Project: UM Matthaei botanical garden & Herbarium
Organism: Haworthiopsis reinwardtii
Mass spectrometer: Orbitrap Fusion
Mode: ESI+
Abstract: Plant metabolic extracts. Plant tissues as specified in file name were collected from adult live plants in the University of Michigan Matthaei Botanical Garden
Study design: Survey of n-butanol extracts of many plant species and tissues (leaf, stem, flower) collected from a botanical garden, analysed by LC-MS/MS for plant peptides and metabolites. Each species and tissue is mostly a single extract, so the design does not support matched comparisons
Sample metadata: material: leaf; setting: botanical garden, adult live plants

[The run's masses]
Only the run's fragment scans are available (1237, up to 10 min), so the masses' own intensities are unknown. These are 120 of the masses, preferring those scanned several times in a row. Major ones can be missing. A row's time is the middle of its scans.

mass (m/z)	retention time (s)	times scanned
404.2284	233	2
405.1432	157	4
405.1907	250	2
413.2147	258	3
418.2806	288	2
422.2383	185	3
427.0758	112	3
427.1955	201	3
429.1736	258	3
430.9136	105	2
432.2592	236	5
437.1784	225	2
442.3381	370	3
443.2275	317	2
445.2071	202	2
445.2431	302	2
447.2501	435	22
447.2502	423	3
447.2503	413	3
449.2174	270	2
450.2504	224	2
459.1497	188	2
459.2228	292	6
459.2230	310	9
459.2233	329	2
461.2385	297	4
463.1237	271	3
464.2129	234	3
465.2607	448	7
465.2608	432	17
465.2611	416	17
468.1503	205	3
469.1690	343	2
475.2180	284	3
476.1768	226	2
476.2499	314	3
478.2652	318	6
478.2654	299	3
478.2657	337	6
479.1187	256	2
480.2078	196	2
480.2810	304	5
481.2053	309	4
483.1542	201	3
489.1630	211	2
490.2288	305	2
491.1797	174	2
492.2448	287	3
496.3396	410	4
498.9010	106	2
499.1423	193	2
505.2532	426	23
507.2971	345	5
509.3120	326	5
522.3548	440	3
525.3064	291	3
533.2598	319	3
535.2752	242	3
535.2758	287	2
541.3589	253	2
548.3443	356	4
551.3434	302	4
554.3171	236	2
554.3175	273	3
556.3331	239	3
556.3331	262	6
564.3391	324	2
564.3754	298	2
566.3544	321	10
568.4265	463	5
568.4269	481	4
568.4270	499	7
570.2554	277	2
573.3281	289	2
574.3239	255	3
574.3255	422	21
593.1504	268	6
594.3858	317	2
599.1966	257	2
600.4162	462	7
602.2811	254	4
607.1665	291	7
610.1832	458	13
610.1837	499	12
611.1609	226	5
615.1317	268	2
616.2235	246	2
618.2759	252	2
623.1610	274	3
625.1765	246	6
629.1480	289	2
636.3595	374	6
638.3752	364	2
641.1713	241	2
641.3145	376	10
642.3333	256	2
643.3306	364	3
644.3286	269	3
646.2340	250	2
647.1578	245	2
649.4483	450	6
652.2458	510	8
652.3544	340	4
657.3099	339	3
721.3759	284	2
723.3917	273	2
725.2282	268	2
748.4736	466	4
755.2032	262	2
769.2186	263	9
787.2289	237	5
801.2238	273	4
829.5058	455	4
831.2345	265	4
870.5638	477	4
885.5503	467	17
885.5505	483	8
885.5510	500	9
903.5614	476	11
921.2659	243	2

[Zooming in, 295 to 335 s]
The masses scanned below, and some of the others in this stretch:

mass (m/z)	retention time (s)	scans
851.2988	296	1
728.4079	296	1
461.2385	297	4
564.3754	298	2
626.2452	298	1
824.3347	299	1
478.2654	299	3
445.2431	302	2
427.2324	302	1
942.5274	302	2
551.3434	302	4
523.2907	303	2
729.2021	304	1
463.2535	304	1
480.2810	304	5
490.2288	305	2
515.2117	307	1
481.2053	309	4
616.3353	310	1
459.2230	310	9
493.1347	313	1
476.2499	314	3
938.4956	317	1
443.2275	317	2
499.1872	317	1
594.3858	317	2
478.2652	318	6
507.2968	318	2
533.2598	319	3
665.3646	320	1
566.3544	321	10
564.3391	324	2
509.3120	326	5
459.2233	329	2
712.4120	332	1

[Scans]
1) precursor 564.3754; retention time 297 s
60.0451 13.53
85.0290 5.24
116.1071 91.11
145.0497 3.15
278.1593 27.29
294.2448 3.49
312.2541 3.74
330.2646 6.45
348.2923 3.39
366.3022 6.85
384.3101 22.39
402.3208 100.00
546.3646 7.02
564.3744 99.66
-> Formula candidates: C28H54NO10+ 0.74. The first would be C28H53NO10 as [M+H]+. Under C28H54NO10+: fragment formulas: 546.3646 C28H52NO9+, 402.3208 C22H44NO5+, 384.3101 C22H42NO4+, 366.3022 C22H40NO3+, 330.2646 C18H36NO4+, 278.1593 C12H24NO6+, 116.1071 C6H14NO+, 85.0290 C4H5O2+, 60.0451 C2H6NO+.

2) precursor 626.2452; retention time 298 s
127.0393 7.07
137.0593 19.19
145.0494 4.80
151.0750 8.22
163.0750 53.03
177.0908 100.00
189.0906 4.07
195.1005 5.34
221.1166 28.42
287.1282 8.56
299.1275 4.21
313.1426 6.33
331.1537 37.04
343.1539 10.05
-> Ion C29H40NO14+, likely [M+NH4]+ of C29H36O14; structure open. (p = 0.90).
Chance of each structure for C29H36O14 [M+NH4]+:
0.19 COc1cc(C2Oc3c(OC)cc(CCCO)cc3C2COC2OC(COC(=O)CC(=O)O)C(O)C(O)C2O)ccc1O (in silico)
0.81 not listed
Annotated peaks:
m/z 127.0393 C6H7O3+
m/z 137.0593 C8H9O2+
m/z 145.0494 C6H9O4+
m/z 151.0750 C9H11O2+
m/z 163.0750 C10H11O2+
m/z 177.0908 C11H13O2+
m/z 189.0906 C12H13O2+
m/z 221.1166 C13H17O3+
m/z 287.1282 C17H19O4+
m/z 299.1275 C18H19O4+
m/z 313.1426 C19H21O4+
m/z 331.1537 C19H23O5+
m/z 343.1539 C20H23O5+

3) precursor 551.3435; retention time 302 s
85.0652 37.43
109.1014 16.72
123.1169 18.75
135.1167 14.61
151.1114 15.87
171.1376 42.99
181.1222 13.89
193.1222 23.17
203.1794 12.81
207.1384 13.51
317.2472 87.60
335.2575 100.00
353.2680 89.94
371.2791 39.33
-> Formula candidates: C28H47N4O7+ 0.11. Precursor loses C6H12O6 to 371.2791. By mass alone: 135.1167 C10H15+, 123.1169 C9H15+, 109.1014 C8H13+, 85.0652 C5H9O+.

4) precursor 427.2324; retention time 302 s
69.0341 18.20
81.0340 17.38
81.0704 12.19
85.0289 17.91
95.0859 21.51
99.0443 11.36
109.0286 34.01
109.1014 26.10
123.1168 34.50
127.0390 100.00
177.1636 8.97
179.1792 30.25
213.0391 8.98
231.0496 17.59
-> The ion is C22H35O8+. (p = 0.98).
Annotated peaks:
m/z 69.0341 C4H5O+
m/z 81.0340 C5H5O+
m/z 81.0704 C6H9+
m/z 85.0289 C4H5O2+
m/z 95.0859 C7H11+
m/z 99.0443 C5H7O2+
m/z 109.0286 C6H5O2+
m/z 109.1014 C8H13+
m/z 123.1168 C9H15+
m/z 127.0390 C6H7O3+
m/z 177.1636 C13H21+
m/z 179.1792 C13H23+
m/z 213.0391 C9H9O6+
m/z 231.0496 C9H11O7+

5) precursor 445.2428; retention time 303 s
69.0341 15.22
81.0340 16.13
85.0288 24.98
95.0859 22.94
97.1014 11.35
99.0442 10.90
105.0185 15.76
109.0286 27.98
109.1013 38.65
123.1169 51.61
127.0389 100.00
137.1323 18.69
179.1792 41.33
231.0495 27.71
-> Ion C22H37O9+, likely [M+H]+ of C22H36O9; structure open. (p = 0.76).
Annotated peaks:
m/z 69.0341 C4H5O+
m/z 81.0340 C5H5O+
m/z 85.0288 C4H5O2+
m/z 95.0859 C7H11+
m/z 97.1014 C7H13+
m/z 99.0442 C5H7O2+
m/z 105.0185 C3H5O4+
m/z 109.0286 C6H5O2+
m/z 109.1013 C8H13+
m/z 123.1169 C9H15+
m/z 127.0389 C6H7O3+
m/z 137.1323 C10H17+
m/z 179.1792 C13H23+
m/z 231.0495 C9H11O7+

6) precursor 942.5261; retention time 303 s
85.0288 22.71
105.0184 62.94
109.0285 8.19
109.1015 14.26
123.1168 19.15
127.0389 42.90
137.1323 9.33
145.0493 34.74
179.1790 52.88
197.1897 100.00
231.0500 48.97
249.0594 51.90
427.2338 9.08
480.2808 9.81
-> Best ion formula, uncertain: C44H80NO20+. (p = 0.58).
Annotated peaks:
m/z 85.0288 C4H5O2+
m/z 105.0184 C3H5O4+
m/z 109.0285 C6H5O2+
m/z 109.1015 C8H13+
m/z 123.1168 C9H15+
m/z 127.0389 C6H7O3+
m/z 137.1323 C10H17+
m/z 145.0493 C6H9O4+
m/z 179.1790 C13H23+
m/z 197.1897 C13H25O+
m/z 231.0500 C9H11O7+
m/z 249.0594 C9H13O8+
m/z 427.2338 C22H35O8+
m/z 480.2808 C22H42NO10+

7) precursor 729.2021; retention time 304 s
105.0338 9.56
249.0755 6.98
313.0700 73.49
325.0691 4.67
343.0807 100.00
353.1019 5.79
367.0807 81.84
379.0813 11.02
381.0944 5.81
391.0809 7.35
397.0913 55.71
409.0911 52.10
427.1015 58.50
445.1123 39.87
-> Ion C35H37O17+, likely [M+H]+ of C35H36O17; structure open. (p = 0.93). Likely class: Flavonoids.
Annotated peaks:
m/z 105.0338 C7H5O+
m/z 249.0755 C13H13O5+
m/z 313.0700 C17H13O6+
m/z 343.0807 C18H15O7+
m/z 353.1019 C20H17O6+
m/z 367.0807 C20H15O7+
m/z 379.0813 C21H15O7+
m/z 391.0809 C22H15O7+
m/z 397.0913 C21H17O8+
m/z 409.0911 C22H17O8+
m/z 427.1015 C22H19O9+
m/z 445.1123 C22H21O10+

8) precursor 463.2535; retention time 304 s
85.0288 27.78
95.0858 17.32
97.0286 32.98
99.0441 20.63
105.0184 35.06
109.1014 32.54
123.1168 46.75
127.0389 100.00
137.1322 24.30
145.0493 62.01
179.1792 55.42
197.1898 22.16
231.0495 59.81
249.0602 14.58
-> Ion C22H39O10+, likely [M+H]+ of C22H38O10; structure open. (p = 0.84).
Annotated peaks:
m/z 85.0288 C4H5O2+
m/z 95.0858 C7H11+
m/z 97.0286 C5H5O2+
m/z 99.0441 C5H7O2+
m/z 105.0184 C3H5O4+
m/z 109.1014 C8H13+
m/z 123.1168 C9H15+
m/z 127.0389 C6H7O3+
m/z 137.1322 C10H17+
m/z 145.0493 C6H9O4+
m/z 179.1792 C13H23+
m/z 197.1898 C13H25O+
m/z 231.0495 C9H11O7+
m/z 249.0602 C9H13O8+

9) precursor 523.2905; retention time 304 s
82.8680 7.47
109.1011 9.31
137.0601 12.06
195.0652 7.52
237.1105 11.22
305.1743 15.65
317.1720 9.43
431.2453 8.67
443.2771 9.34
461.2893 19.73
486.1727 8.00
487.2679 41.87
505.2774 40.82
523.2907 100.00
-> Formula candidates: C26H44NaO9+ 0.34. By mass alone: 109.1011 C8H13+.

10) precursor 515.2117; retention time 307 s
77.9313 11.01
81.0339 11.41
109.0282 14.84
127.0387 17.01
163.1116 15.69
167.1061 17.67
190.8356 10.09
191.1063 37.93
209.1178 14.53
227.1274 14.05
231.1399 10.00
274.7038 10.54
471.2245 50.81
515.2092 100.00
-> Formula candidates: C24H35O12+ 0.75. The first would be C24H34O12 as [M+H]+. Under C24H35O12+: fragment formulas: 471.2245 C23H35O10+, 227.1274 C12H19O4+, 209.1178 C12H17O3+, 191.1063 C12H15O2+, 167.1061 C10H15O2+, 163.1116 C11H15O+, 127.0387 C6H7O3+, 109.0282 C6H5O2+, 81.0339 C5H5O+. Precursor loses C12H20O10 to 191.1063.

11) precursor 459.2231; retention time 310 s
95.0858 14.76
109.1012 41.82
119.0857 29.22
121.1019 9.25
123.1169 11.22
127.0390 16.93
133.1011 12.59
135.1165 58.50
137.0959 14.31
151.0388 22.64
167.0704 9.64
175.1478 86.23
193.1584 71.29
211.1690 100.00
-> Tentatively CC1=CC(=O)CC(C)(C)C1CCC(C)OC1OC(COC(=O)CC(=O)O)C(O)C(O)C1O or a related isomer (C22H34O10, [M+H]+). (p = 0.68). Likely class: Fatty Acyls.
Annotated peaks:
m/z 95.0858 C7H11+
m/z 109.1012 C8H13+
m/z 119.0857 C9H11+
m/z 121.1019 C9H13+
m/z 123.1169 C9H15+
m/z 127.0390 C6H7O3+
m/z 133.1011 C10H13+
m/z 135.1165 C10H15+
m/z 137.0959 C9H13O+
m/z 151.0388 C8H7O3+
m/z 167.0704 C9H11O3+
m/z 175.1478 C13H19+
m/z 193.1584 C13H21O+
m/z 211.1690 C13H23O2+

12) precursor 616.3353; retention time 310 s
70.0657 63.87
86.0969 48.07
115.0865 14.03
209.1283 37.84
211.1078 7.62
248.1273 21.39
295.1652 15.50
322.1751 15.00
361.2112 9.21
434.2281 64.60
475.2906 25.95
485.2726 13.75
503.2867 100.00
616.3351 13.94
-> By mass alone: 115.0865 C5H11N2O+, 86.0969 C5H12N+, 70.0657 C4H8N+. Possible markers: 86.0969 (leucine or isoleucine immonium), 70.0657 (proline immonium).

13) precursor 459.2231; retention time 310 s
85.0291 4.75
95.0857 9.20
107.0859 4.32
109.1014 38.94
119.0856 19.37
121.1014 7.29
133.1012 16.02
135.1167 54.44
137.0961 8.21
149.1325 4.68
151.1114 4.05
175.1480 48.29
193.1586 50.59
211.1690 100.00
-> Tentatively CC1=CC(=O)CC(C)(C)C1CCC(C)OC1OC(COC(=O)CC(=O)O)C(O)C(O)C1O or a related isomer (C22H34O10, [M+H]+). (p = 0.70).
Annotated peaks:
m/z 85.0291 C4H5O2+
m/z 95.0857 C7H11+
m/z 107.0859 C8H11+
m/z 109.1014 C8H13+
m/z 119.0856 C9H11+
m/z 121.1014 C9H13+
m/z 133.1012 C10H13+
m/z 135.1167 C10H15+
m/z 137.0961 C9H13O+
m/z 149.1325 C11H17+
m/z 151.1114 C10H15O+
m/z 175.1480 C13H19+
m/z 193.1586 C13H21O+
m/z 211.1690 C13H23O2+

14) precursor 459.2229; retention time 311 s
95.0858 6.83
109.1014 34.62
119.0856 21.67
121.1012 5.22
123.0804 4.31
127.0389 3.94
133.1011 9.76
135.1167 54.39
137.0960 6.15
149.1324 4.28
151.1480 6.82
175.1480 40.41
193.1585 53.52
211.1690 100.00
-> Tentatively CC1=CC(=O)CC(C)(C)C1CCC(C)OC1OC(COC(=O)CC(=O)O)C(O)C(O)C1O or a related isomer (C22H34O10, [M+H]+). (p = 0.70). Likely class: Fatty Acyls.
Annotated peaks:
m/z 95.0858 C7H11+
m/z 109.1014 C8H13+
m/z 119.0856 C9H11+
m/z 121.1012 C9H13+
m/z 123.0804 C8H11O+
m/z 133.1011 C10H13+
m/z 135.1167 C10H15+
m/z 137.0960 C9H13O+
m/z 149.1324 C11H17+
m/z 151.1480 C11H19+
m/z 175.1480 C13H19+
m/z 193.1585 C13H21O+
m/z 211.1690 C13H23O2+

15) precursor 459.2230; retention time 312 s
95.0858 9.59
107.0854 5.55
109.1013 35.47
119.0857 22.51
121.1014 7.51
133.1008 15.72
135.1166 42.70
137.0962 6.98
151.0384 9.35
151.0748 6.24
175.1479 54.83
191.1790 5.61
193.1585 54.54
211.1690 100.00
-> Tentatively CC1=CC(=O)CC(C)(C)C1CCC(C)OC1OC(COC(=O)CC(=O)O)C(O)C(O)C1O or a related isomer (C22H34O10, [M+H]+). (p = 0.69). Likely class: Fatty Acyls.
Annotated peaks:
m/z 95.0858 C7H11+
m/z 107.0854 C8H11+
m/z 109.1013 C8H13+
m/z 119.0857 C9H11+
m/z 121.1014 C9H13+
m/z 133.1008 C10H13+
m/z 135.1166 C10H15+
m/z 137.0962 C9H13O+
m/z 151.0384 C8H7O3+
m/z 151.0748 C9H11O2+
m/z 175.1479 C13H19+
m/z 191.1790 C14H23+
m/z 193.1585 C13H21O+
m/z 211.1690 C13H23O2+

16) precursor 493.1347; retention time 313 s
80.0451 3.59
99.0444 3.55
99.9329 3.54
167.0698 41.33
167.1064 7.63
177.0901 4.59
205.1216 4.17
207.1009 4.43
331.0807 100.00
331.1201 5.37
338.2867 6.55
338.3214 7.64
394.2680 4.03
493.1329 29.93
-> Best ion formula, uncertain: C23H25O12+. (p = 0.79).
Annotated peaks:
m/z 167.0698 C9H11O3+
m/z 167.1064 C10H15O2+
m/z 205.1216 C13H17O2+
m/z 207.1009 C12H15O3+
m/z 331.0807 C17H15O7+
m/z 493.1329 precursor

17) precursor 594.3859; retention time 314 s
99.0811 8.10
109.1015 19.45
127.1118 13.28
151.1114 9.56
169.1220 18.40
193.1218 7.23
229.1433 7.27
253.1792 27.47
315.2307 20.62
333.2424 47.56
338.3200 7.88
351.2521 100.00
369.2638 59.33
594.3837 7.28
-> By mass alone: 109.1015 C8H13+, 99.0811 C6H11O+.

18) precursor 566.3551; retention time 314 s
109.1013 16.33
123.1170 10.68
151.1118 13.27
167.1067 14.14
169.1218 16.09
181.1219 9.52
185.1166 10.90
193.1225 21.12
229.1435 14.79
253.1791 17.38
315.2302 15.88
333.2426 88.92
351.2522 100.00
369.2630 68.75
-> Ion C27H52NO11+, likely [M+NH4]+ of C27H48O11; structure open.

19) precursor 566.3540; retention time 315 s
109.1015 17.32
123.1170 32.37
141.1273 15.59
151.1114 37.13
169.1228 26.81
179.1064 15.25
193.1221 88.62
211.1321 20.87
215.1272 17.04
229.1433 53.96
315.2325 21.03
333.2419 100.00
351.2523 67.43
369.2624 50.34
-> Ion C27H52NO11+, likely [M+NH4]+ of C27H48O11; structure open. (p = 0.94).
Annotated peaks:
m/z 109.1015 C8H13+
m/z 123.1170 C9H15+
m/z 141.1273 C9H17O+
m/z 151.1114 C10H15O+
m/z 169.1228 C10H17O2+
m/z 179.1064 C11H15O2+
m/z 193.1221 C12H17O2+
m/z 211.1321 C12H19O3+
m/z 215.1272 C11H19O4+
m/z 229.1433 C12H21O4+
m/z 369.2624 C21H37O5+

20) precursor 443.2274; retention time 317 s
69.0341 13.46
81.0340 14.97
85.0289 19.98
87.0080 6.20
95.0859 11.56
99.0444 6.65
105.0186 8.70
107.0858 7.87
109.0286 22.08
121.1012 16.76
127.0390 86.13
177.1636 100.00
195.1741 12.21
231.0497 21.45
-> The ion is C22H35O9+. (p = 0.99).
Annotated peaks:
m/z 69.0341 C4H5O+
m/z 81.0340 C5H5O+
m/z 85.0289 C4H5O2+
m/z 87.0080 C3H3O3+
m/z 95.0859 C7H11+
m/z 99.0444 C5H7O2+
m/z 105.0186 C3H5O4+
m/z 107.0858 C8H11+
m/z 109.0286 C6H5O2+
m/z 121.1012 C9H13+
m/z 127.0390 C6H7O3+
m/z 177.1636 C13H21+
m/z 195.1741 C13H23O+
m/z 231.0497 C9H11O7+

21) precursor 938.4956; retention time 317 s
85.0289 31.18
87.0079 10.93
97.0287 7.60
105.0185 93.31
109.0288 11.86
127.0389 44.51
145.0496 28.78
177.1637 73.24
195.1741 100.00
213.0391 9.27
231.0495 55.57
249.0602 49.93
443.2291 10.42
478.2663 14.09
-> Best ion formula, uncertain: C44H76NO20+. (p = 0.74).
Annotated peaks:
m/z 85.0289 C4H5O2+
m/z 87.0079 C3H3O3+
m/z 97.0287 C5H5O2+
m/z 105.0185 C3H5O4+
m/z 109.0288 C6H5O2+
m/z 127.0389 C6H7O3+
m/z 145.0496 C6H9O4+
m/z 177.1637 C13H21+
m/z 195.1741 C13H23O+
m/z 213.0391 C9H9O6+
m/z 231.0495 C9H11O7+
m/z 249.0602 C9H13O8+
m/z 443.2291 C22H35O9+
m/z 478.2663 C22H40NO10+

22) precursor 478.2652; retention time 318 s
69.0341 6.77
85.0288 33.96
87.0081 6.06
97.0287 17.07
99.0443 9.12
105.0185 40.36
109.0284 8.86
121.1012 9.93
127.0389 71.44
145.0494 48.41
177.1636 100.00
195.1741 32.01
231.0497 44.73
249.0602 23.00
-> Ion C22H40NO10+, likely [M+NH4]+ of C22H36O10; structure open. (p = 0.97).
Annotated peaks:
m/z 69.0341 C4H5O+
m/z 85.0288 C4H5O2+
m/z 87.0081 C3H3O3+
m/z 97.0287 C5H5O2+
m/z 99.0443 C5H7O2+
m/z 105.0185 C3H5O4+
m/z 109.0284 C6H5O2+
m/z 121.1012 C9H13+
m/z 127.0389 C6H7O3+
m/z 145.0494 C6H9O4+
m/z 177.1636 C13H21+
m/z 195.1741 C13H23O+
m/z 231.0497 C9H11O7+
m/z 249.0602 C9H13O8+

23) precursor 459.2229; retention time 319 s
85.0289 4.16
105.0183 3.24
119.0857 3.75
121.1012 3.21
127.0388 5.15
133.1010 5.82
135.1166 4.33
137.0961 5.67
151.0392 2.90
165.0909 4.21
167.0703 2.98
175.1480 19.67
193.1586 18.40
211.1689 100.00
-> Tentatively CC1=CC(=O)CC(C)(C)C1CCC(C)OC1OC(COC(=O)CC(=O)O)C(O)C(O)C1O or a related isomer (C22H34O10, [M+H]+). (p = 0.66).
Annotated peaks:
m/z 85.0289 C4H5O2+
m/z 127.0388 C6H7O3+
m/z 133.1010 C10H13+
m/z 135.1166 C10H15+
m/z 137.0961 C9H13O+
m/z 165.0909 C10H13O2+
m/z 175.1480 C13H19+
m/z 193.1586 C13H21O+
m/z 211.1689 C13H23O2+

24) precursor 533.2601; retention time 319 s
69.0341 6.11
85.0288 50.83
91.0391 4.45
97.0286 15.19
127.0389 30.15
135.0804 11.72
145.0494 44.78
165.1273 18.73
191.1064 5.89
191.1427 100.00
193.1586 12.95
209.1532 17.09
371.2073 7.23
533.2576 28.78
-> The ion is C25H41O12+. (p = 0.98).
Annotated peaks:
m/z 69.0341 C4H5O+
m/z 85.0288 C4H5O2+
m/z 91.0391 C3H7O3+
m/z 97.0286 C5H5O2+
m/z 127.0389 C6H7O3+
m/z 135.0804 C9H11O+
m/z 145.0494 C6H9O4+
m/z 165.1273 C11H17O+
m/z 191.1064 C12H15O2+
m/z 191.1427 C13H19O+
m/z 193.1586 C13H21O+
m/z 209.1532 C13H21O2+
m/z 371.2073 C19H31O7+
m/z 533.2576 precursor

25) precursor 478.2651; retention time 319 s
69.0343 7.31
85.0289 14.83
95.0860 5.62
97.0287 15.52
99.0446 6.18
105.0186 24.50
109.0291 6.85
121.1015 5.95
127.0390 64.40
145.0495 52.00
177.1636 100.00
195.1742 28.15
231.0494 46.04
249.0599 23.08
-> Ion C22H40NO10+, likely [M+NH4]+ of C22H36O10; structure open. (p = 0.96).
Annotated peaks:
m/z 69.0343 C4H5O+
m/z 85.0289 C4H5O2+
m/z 95.0860 C7H11+
m/z 97.0287 C5H5O2+
m/z 99.0446 C5H7O2+
m/z 105.0186 C3H5O4+
m/z 109.0291 C6H5O2+
m/z 121.1015 C9H13+
m/z 127.0390 C6H7O3+
m/z 145.0495 C6H9O4+
m/z 177.1636 C13H21+
m/z 195.1742 C13H23O+
m/z 231.0494 C9H11O7+
m/z 249.0599 C9H13O8+

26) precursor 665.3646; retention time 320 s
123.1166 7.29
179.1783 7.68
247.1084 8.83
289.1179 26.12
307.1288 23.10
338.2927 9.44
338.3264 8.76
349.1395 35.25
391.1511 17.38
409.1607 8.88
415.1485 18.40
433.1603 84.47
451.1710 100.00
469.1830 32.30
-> Formula candidates: C34H53N2O11+ 0.12. By mass alone: 123.1166 C9H15+.

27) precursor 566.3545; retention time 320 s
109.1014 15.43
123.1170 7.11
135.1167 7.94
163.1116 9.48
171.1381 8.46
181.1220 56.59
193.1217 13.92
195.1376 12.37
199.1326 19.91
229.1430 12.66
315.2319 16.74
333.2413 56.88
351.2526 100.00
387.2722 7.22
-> Ion C27H52NO11+, likely [M+NH4]+ of C27H48O11; structure open. Some main peaks are unassigned, so the spectrum may be mixed.

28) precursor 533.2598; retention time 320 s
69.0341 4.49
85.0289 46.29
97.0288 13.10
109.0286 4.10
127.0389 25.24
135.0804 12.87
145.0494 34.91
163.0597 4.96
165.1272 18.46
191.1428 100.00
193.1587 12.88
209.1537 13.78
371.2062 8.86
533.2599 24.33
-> The ion is C25H41O12+. (p = 0.98).
Annotated peaks:
m/z 69.0341 C4H5O+
m/z 85.0289 C4H5O2+
m/z 97.0288 C5H5O2+
m/z 109.0286 C6H5O2+
m/z 127.0389 C6H7O3+
m/z 135.0804 C9H11O+
m/z 145.0494 C6H9O4+
m/z 163.0597 C6H11O5+
m/z 165.1272 C11H17O+
m/z 191.1428 C13H19O+
m/z 193.1587 C13H21O+
m/z 209.1537 C13H21O2+
m/z 371.2062 C19H31O7+
m/z 533.2599 precursor

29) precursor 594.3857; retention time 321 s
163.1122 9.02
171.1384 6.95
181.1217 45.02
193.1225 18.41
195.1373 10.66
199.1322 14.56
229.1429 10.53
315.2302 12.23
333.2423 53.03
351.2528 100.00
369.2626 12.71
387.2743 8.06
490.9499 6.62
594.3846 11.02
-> By mass alone: 171.1384 C10H19O2+, 163.1122 C11H15O+.

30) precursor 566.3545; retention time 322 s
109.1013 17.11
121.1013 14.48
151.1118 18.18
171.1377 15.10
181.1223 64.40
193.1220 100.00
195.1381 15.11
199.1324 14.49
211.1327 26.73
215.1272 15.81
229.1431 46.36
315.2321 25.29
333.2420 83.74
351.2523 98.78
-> Ion C27H52NO11+, likely [M+NH4]+ of C27H48O11; structure open. (p = 0.94).
Annotated peaks:
m/z 109.1013 C8H13+
m/z 121.1013 C9H13+
m/z 151.1118 C10H15O+
m/z 171.1377 C10H19O2+
m/z 181.1223 C11H17O2+
m/z 193.1220 C12H17O2+
m/z 195.1381 C12H19O2+
m/z 199.1324 C11H19O3+
m/z 211.1327 C12H19O3+
m/z 215.1272 C11H19O4+
m/z 229.1431 C12H21O4+

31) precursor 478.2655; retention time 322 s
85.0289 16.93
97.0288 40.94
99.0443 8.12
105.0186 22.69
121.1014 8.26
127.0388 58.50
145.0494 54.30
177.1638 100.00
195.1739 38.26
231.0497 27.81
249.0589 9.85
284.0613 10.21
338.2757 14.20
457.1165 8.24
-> Ion C22H40NO10+, likely [M+NH4]+ of C22H36O10; structure open. (p = 0.95).
Annotated peaks:
m/z 85.0289 C4H5O2+
m/z 97.0288 C5H5O2+
m/z 99.0443 C5H7O2+
m/z 105.0186 C3H5O4+
m/z 121.1014 C9H13+
m/z 127.0388 C6H7O3+
m/z 145.0494 C6H9O4+
m/z 177.1638 C13H21+
m/z 195.1739 C13H23O+
m/z 231.0497 C9H11O7+
m/z 284.0613 C8H14NO10+

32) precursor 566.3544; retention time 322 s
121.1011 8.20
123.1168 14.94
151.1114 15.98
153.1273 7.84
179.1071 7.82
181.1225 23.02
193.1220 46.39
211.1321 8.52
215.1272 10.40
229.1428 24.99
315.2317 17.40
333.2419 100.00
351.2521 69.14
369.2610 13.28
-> Ion C27H52NO11+, likely [M+NH4]+ of C27H48O11; structure open. Some main peaks are unassigned, so the spectrum may be mixed.

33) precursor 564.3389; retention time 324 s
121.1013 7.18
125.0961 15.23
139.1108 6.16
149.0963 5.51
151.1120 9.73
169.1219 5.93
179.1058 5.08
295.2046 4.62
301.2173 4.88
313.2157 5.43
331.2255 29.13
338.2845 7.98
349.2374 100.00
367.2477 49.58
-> Ion C27H50NO11+, likely [M+NH4]+ of C27H46O11; structure open. Some main peaks are unassigned, so the spectrum may be mixed.

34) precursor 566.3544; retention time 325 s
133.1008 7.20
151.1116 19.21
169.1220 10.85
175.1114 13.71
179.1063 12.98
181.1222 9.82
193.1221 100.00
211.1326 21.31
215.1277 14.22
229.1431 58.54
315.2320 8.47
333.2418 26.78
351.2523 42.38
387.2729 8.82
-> Ion C27H52NO11+, likely [M+NH4]+ of C27H48O11; structure open. (p = 0.94).
Annotated peaks:
m/z 133.1008 C10H13+
m/z 151.1116 C10H15O+
m/z 169.1220 C10H17O2+
m/z 175.1114 C12H15O+
m/z 179.1063 C11H15O2+
m/z 181.1222 C11H17O2+
m/z 193.1221 C12H17O2+
m/z 211.1326 C12H19O3+
m/z 215.1277 C11H19O4+
m/z 229.1431 C12H21O4+
m/z 387.2729 C21H39O6+

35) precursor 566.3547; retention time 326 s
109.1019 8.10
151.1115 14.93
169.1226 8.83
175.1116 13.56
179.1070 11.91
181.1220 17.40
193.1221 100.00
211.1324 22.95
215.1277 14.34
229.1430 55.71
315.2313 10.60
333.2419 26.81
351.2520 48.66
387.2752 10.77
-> Ion C27H52NO11+, likely [M+NH4]+ of C27H48O11; structure open. (p = 0.95).
Annotated peaks:
m/z 109.1019 C8H13+
m/z 151.1115 C10H15O+
m/z 169.1226 C10H17O2+
m/z 175.1116 C12H15O+
m/z 179.1070 C11H15O2+
m/z 181.1220 C11H17O2+
m/z 193.1221 C12H17O2+
m/z 211.1324 C12H19O3+
m/z 215.1277 C11H19O4+
m/z 229.1430 C12H21O4+
m/z 387.2752 C21H39O6+

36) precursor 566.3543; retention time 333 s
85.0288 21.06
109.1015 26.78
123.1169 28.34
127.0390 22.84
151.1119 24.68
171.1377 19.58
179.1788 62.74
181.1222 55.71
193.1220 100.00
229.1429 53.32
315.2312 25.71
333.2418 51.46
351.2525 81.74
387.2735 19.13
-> Ion C27H52NO11+, likely [M+NH4]+ of C27H48O11; structure open. (p = 0.92).
Annotated peaks:
m/z 85.0288 C4H5O2+
m/z 109.1015 C8H13+
m/z 123.1169 C9H15+
m/z 127.0390 C6H7O3+
m/z 151.1119 C10H15O+
m/z 171.1377 C10H19O2+
m/z 179.1788 C13H23+
m/z 181.1222 C11H17O2+
m/z 193.1220 C12H17O2+
m/z 229.1429 C12H21O4+
m/z 387.2735 C21H39O6+

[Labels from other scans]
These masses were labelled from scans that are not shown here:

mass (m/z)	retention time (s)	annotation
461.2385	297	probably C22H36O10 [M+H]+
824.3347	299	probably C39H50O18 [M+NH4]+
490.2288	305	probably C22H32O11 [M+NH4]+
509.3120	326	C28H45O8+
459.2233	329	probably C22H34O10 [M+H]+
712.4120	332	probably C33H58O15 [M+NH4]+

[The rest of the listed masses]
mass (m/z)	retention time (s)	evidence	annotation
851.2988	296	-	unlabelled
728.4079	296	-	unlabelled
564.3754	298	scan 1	unlabelled
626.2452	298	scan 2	probably C29H36O14 [M+NH4]+
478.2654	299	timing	probably [M+NH4]+ of the molecule that gives 461.2385 (C22H36O10)
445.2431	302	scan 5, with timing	probably [M+H-H2O]+ of the molecule that gives 463.2535 (C22H38O10)
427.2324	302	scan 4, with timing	probably [M+H-2H2O]+ of the molecule that gives 463.2535 (C22H38O10)
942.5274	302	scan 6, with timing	probably [2M+NH4]+ of the molecule that gives 463.2535 (C22H38O10)
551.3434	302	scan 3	unlabelled
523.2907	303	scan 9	unlabelled
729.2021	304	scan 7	probably C35H36O17 [M+H]+
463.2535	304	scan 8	probably C22H38O10 [M+H]+
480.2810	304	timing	probably [M+NH4]+ of the molecule that gives 463.2535 (C22H38O10)
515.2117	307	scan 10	unlabelled
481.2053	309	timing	probably [M+Na]+ of the molecule that gives 459.2230 (C22H34O10)
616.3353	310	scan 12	unlabelled
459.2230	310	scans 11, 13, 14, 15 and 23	tentatively CC1=CC(=O)CC(C)(C)C1CCC(C)OC1OC(COC(=O)CC(=O)O)C(O)C(O)C1O or an isomer, C22H34O10 [M+H]+
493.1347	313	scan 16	tentatively C23H25O12+
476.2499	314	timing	probably [M+NH4]+ of the molecule that gives 459.2230 (C22H34O10)
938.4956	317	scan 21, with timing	probably [2M+NH4]+ of the molecule that gives 478.2652 (C22H36O10)
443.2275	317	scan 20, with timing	probably [M+H-H2O]+ of the molecule that gives 478.2652 (C22H36O10)
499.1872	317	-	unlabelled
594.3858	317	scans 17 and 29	unlabelled
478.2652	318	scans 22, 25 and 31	probably C22H36O10 [M+NH4]+
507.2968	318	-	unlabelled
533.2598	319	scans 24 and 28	C25H41O12+
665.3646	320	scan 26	unlabelled
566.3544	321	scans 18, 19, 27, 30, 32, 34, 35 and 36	probably C27H48O11 [M+NH4]+
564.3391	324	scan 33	probably C27H46O11 [M+NH4]+ (the spectrum may be mixed)

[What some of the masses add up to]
- At 297 s, 2 masses probably come from one molecule, C22H36O10: 461.2385 [M+H]+ and 478.2654 [M+NH4]+.
- At 304 s, 5 masses probably come from one molecule, C22H38O10: 463.2535 [M+H]+, 480.2810 [M+NH4]+, 445.2431 [M+H-H2O]+, 427.2324 [M+H-2H2O]+ and 942.5274 [2M+NH4]+.
- At 310 s, 3 masses probably come from one molecule, tentatively CC1=CC(=O)CC(C)(C)C1CCC(C)OC1OC(COC(=O)CC(=O)O)C(O)C(O)C1O or an isomer (C22H34O10): 459.2230 [M+H]+, 481.2053 [M+Na]+ and 476.2499 [M+NH4]+.
- At 318 s, 3 masses probably come from one molecule, C22H36O10: 478.2652 [M+NH4]+, 443.2275 [M+H-H2O]+ and 938.4956 [2M+NH4]+.